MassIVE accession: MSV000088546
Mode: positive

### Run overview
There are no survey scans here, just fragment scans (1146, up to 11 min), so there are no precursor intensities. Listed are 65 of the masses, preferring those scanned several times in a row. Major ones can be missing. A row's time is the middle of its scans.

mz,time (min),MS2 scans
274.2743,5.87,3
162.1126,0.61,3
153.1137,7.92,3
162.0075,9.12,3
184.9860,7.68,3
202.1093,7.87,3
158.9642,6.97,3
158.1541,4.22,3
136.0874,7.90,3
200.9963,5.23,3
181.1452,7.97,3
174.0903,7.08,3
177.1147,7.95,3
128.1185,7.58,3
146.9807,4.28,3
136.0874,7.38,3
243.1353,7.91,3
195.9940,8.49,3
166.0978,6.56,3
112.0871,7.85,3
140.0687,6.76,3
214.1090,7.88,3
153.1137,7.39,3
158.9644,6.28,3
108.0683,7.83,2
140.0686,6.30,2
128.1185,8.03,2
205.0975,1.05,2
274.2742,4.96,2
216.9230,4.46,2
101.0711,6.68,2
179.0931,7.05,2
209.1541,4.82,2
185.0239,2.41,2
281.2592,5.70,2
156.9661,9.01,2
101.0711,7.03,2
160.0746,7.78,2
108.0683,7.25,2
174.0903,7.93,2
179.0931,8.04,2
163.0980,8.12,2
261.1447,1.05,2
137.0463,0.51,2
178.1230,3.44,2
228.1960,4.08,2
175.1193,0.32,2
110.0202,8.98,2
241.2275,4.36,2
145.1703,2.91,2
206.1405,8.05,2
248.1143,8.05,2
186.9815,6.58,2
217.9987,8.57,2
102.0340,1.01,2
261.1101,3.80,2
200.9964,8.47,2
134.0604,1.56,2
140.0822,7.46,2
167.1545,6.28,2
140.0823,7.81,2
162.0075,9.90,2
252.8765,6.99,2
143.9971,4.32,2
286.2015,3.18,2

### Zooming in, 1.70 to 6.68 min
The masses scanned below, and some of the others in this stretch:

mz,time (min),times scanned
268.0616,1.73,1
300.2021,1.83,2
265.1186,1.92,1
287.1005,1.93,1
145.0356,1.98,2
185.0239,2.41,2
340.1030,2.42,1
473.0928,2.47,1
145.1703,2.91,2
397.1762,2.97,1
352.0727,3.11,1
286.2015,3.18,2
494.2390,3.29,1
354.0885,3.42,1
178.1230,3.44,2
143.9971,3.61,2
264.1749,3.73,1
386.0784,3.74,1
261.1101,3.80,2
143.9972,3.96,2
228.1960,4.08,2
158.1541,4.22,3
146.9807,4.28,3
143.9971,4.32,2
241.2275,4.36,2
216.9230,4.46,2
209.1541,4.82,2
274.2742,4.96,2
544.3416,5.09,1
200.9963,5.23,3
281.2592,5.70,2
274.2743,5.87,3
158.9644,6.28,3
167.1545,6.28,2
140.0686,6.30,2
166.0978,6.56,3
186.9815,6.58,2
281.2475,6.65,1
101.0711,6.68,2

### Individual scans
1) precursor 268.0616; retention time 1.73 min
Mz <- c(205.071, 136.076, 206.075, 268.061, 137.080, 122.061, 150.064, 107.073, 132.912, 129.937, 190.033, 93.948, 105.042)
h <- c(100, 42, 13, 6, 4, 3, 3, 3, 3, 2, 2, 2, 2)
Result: [M+H]+ of C10H12F3NO2S, probably Cc1c(OCC(F)(F)F)ccnc1CS(C)=O. Likely class: Pyridines and derivatives.
Structure candidates for C10H12F3NO2S [M+H]+, most likely first: Cc1c(OCC(F)(F)F)ccnc1CS(C)=O (0.79); none of these (0.21)
Peaks: 205.071: C9H10F3NO+•; 268.061: C10H13F3NO2S+ precursor

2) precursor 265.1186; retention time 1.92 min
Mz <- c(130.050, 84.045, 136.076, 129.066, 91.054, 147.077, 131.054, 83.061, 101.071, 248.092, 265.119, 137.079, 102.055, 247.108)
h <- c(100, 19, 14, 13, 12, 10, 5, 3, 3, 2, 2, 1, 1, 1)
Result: [M+H]+ of Phenylacetylglutamine (C13H16N2O4); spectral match. NC(=O)CCC(NC(=O)Cc1ccccc1)C(=O)O.
Peaks: 83.061: C4H7N2+; 84.045: C4H6NO+; 91.054: C7H7+ benzyl/tropylium; 101.071: C4H9N2O+; 102.055: C4H8NO2+; 129.066: C5H9N2O2+; 130.050: C5H8NO3+ (piece *C(CCC(N)=O)C(=O)O); 136.076: C8H10NO+ (piece *NC(=O)Cc1ccccc1); 147.077: C5H11N2O3+ (piece *NC(CCC(N)=O)C(=O)O); 247.108: C13H15N2O3+ (loss of H2O); 248.092: C13H14NO4+ (loss of NH3); 265.119: C13H17N2O4+ precursor

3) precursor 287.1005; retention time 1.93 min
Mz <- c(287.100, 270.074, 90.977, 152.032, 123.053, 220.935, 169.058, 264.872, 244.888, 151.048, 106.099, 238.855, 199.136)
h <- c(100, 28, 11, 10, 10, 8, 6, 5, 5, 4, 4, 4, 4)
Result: Comes out with scan 2, and the two masses fit one molecule, C13H16N2O4, as [M+H]+ there and [M+Na]+ here. Best structure, with high confidence: Phenylacetylglutamine, NC(=O)CCC(NC(=O)Cc1ccccc1)C(=O)O (C13H16N2O4, [M+Na]+).
Structure candidates for C13H16N2O4 [M+Na]+, most likely first: Phenylacetylglutamine, NC(=O)CCC(NC(=O)Cc1ccccc1)C(=O)O (0.91); none of these (0.09)
Peaks: 123.053: C4H8N2NaO+; 151.048: C5H8N2NaO2+; 152.032: C5H7NNaO3+; 169.058: C5H10N2NaO3+; 270.074: C13H13NNaO4+ (loss of NH3); 287.100: C13H16N2NaO4+ precursor

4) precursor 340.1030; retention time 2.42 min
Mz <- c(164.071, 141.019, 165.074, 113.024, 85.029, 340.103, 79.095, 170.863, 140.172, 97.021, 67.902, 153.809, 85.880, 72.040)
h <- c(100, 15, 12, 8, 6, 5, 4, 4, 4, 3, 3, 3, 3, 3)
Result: C15H18NO8+; most likely C15H17NO8 as [M+H]+. No structure assigned. Likely class: Organooxygen compounds.
Structure candidates for C15H17NO8 [M+H]+, most likely first: O=C1CCc2cc(OC3OC(C(=O)O)C(O)C(O)C3O)ccc2N1 (0.26); C=CC(=O)Nc1ccc(OC2OC(C(=O)O)C(O)C(O)C2O)cc1 (0.04); 5-Hydroxy-6-methoxyindole glucuronide, COc1cc2[nH]ccc2cc1OC1OC(C(=O)O)C(O)C(O)C1O (0.04); none of these (0.66)
Peaks: 85.029: C4H5O2+; 113.024: C5H5O3+; 141.019: C6H5O4+; 164.071: C9H10NO2+; 340.103: C15H18NO8+ precursor

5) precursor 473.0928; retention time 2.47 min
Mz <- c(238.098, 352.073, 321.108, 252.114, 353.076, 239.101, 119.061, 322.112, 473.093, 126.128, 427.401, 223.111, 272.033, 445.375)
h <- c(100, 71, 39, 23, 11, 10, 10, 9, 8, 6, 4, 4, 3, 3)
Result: Tentatively COc1cc[n+](-c2nc3ccc(C(F)(F)F)cc3[nH]2)c(CSSCC(N)C(=O)O)c1C (C19H20F3N4O3S2, [M]+).
Structure candidates for C19H20F3N4O3S2 [M]+, most likely first: COc1cc[n+](-c2nc3ccc(C(F)(F)F)cc3[nH]2)c(CSSCC(N)C(=O)O)c1C (0.54); none of these (0.46)
Peaks: 119.061: C7H7N2+; 126.128: C8H16N+; 238.098: C14H12N3O+; 352.073: C16H13F3N3OS+; 473.093: C19H20F3N4O3S2+ precursor

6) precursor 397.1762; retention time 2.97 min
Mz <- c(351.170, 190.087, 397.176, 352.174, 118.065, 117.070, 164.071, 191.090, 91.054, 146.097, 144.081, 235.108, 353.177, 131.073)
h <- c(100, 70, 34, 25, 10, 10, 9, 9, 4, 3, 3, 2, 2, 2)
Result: Formula C22H24N2O5, ion [M+H]+. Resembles Benazeprilat (c1cccc2c1N(CC(=O)O)C(=O)C(NC(CCc1ccccc1)C(=O)O)CC2) but not peak for peak; possibly an isomer.
Peaks: 91.054: C7H7+; 117.070: C9H9+; 118.065: C8H8N+; 144.081: C10H10N+; 146.097: C10H12N+; 164.071: C9H10NO2+; 190.087: C11H12NO2+; 235.108: C12H15N2O3+; 351.170: C21H23N2O3+ (loss of CH2O2); 397.176: C22H25N2O5+ precursor

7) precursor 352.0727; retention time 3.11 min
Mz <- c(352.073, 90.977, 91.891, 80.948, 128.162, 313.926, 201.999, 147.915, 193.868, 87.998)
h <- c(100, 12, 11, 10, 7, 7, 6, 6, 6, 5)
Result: Reads as inorganic or metal-containing ion.

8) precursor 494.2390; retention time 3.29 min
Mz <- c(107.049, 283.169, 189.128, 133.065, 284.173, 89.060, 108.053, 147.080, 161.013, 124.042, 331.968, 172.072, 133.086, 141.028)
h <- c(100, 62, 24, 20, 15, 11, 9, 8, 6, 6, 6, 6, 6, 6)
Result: C25H36NO9+; most likely C25H32O9 as [M+NH4]+. No structure assigned.
Structure candidates for C25H32O9 [M+NH4]+, most likely first: O=C(O)C1OC(OC(CCCCc2ccc(O)cc2)CCc2ccc(O)cc2)C(O)C(O)C1O (in silico) (0.12); none of these (0.88)
Peaks: 89.060: C4H9O2+; 107.049: C7H7O+; 133.065: C9H9O+; 133.086: C6H13O3+; 147.080: C10H11O+; 189.128: C13H17O+; 283.169: C19H23O2+

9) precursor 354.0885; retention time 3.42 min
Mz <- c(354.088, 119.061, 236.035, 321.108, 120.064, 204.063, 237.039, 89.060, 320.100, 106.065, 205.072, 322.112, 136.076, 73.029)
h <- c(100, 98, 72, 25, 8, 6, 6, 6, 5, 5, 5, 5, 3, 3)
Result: [M+H]+ of C16H14F3N3OS, probably Cc1c(OCC(F)(F)F)ccnc1CSc1nc2ccccc2[nH]1.
Structure candidates for C16H14F3N3OS [M+H]+, most likely first: Cc1c(OCC(F)(F)F)ccnc1CSc1nc2ccccc2[nH]1 (0.81); none of these (0.19)
Peaks: 106.065: C7H8N+; 119.061: C7H7N2+ (piece *c1nc2ccccc2[nH]1); 204.063: C9H9F3NO+ (piece *Cc1nccc(OCC(F)(F)F)c1C); 320.100: C16H13F3N3O+ (loss of H2S); 321.108: C16H14F3N3O+•; 354.088: C16H15F3N3OS+ precursor

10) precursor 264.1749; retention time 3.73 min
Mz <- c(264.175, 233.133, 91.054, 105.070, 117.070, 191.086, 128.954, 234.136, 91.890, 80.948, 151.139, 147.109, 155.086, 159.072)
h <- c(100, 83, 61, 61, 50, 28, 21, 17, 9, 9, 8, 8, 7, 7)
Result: Composition C19H22N+; not identified further.
Peaks: 91.054: C7H7+; 105.070: C8H9+; 117.070: C9H9+; 155.086: C12H11+; 191.086: C15H11+ (loss of C4H11N); 233.133: C18H17+ (loss of CH5N); 264.175: C19H22N+ precursor

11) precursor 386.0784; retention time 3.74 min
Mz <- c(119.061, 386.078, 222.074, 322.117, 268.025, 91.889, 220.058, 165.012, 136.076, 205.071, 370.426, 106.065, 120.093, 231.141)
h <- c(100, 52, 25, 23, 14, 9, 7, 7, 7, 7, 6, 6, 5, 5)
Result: [M+H]+ of C16H14F3N3O3S, probably Cc1c(OCC(F)(F)F)ccnc1CS(=O)(=O)c1nc2ccccc2[nH]1. Likely class: Benzimidazoles.
Structure candidates for C16H14F3N3O3S [M+H]+, most likely first: Cc1c(OCC(F)(F)F)ccnc1CS(=O)(=O)c1nc2ccccc2[nH]1 (0.83); Cc1c(OCC(F)(F)F)cc[n+]([O-])c1CS(=O)c1nc2ccccc2[nH]1 (0.06); none of these (0.11)
Peaks: 106.065: C7H8N+; 119.061: C7H7N2+ (piece *c1nc2ccccc2[nH]1); 120.093: C4H11FN3+; 136.076: C8H10NO+; 165.012: C7H5N2OS+; 322.117: C16H15F3N3O+ (loss of O2S); 386.078: C16H15F3N3O3S+ precursor

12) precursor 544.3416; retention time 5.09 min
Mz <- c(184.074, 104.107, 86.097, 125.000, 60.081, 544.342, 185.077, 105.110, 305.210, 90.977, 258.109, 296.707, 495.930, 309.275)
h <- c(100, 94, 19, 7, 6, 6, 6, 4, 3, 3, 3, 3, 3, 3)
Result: lysophosphatidylcholine; LPC 20:4; C28H50NO7P; [M+H]+.
Peaks: 60.081: C3H10N+; 86.097: C5H12N+; 104.107: C5H14NO+; 125.000: C2H6O4P+; 184.074: C5H15NO4P+; 544.342: C28H51NO7P+ precursor

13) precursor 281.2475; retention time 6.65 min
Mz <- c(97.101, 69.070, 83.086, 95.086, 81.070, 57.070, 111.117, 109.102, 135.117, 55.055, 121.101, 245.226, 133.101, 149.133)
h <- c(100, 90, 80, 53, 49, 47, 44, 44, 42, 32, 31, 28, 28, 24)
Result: Composition C18H33O2+; not identified further.
Peaks: 55.055: C4H7+; 57.070: C4H9+; 69.070: C5H9+; 81.070: C6H9+; 83.086: C6H11+; 95.086: C7H11+; 97.101: C7H13+; 109.102: C8H13+; 111.117: C8H15+; 121.101: C9H13+; 133.101: C10H13+; 135.117: C10H15+; 149.133: C11H17+; 245.226: C18H29+ (loss of 2 H2O)

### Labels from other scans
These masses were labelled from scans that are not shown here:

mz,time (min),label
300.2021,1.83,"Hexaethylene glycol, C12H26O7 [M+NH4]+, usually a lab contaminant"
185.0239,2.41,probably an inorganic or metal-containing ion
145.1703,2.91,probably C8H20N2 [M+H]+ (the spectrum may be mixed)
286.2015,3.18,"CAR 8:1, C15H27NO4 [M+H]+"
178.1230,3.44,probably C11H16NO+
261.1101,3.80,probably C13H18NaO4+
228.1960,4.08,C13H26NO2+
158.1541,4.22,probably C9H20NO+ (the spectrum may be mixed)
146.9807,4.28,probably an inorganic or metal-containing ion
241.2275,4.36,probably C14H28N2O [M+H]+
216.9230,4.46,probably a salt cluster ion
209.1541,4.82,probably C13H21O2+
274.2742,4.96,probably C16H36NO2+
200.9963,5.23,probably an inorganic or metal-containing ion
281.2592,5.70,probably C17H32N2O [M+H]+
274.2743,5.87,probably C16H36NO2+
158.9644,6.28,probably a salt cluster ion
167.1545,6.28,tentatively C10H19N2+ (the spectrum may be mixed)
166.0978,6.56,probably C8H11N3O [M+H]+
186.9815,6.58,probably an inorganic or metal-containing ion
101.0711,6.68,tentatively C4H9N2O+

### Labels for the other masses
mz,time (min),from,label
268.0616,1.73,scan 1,"likely Cc1c(OCC(F)(F)F)ccnc1CS(C)=O, C10H12F3NO2S [M+H]+"
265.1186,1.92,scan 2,"putatively Phenylacetylglutamine, C13H16N2O4 [M+H]+"
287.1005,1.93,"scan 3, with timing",probably [M+Na]+ of the molecule that gives 265.1186 (putatively Phenylacetylglutamine)
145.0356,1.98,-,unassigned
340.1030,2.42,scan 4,probably C15H17NO8 [M+H]+
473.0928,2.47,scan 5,"tentatively COc1cc[n+](-c2nc3ccc(C(F)(F)F)cc3[nH]2)c(CSSCC(N)C(=O)O)c1C, C19H20F3N4O3S2 [M]+"
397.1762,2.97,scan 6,"tentatively Benazeprilat or an isomer, C22H24N2O5 [M+H]+"
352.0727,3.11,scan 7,probably an inorganic or metal-containing ion
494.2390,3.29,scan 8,probably C25H32O9 [M+NH4]+
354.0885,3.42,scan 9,"likely Cc1c(OCC(F)(F)F)ccnc1CSc1nc2ccccc2[nH]1, C16H14F3N3OS [M+H]+"
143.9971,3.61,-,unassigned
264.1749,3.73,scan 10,C19H22N+
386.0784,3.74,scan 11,"likely Cc1c(OCC(F)(F)F)ccnc1CS(=O)(=O)c1nc2ccccc2[nH]1, C16H14F3N3O3S [M+H]+"
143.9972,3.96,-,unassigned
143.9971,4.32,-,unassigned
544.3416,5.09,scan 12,"LPC 20:4, C28H50NO7P [M+H]+"
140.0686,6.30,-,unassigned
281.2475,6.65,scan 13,C18H33O2+

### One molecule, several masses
- At 1.92 min, 2 masses probably come from one molecule, putatively Phenylacetylglutamine (C13H16N2O4): 265.1186 [M+H]+ and 287.1005 [M+Na]+.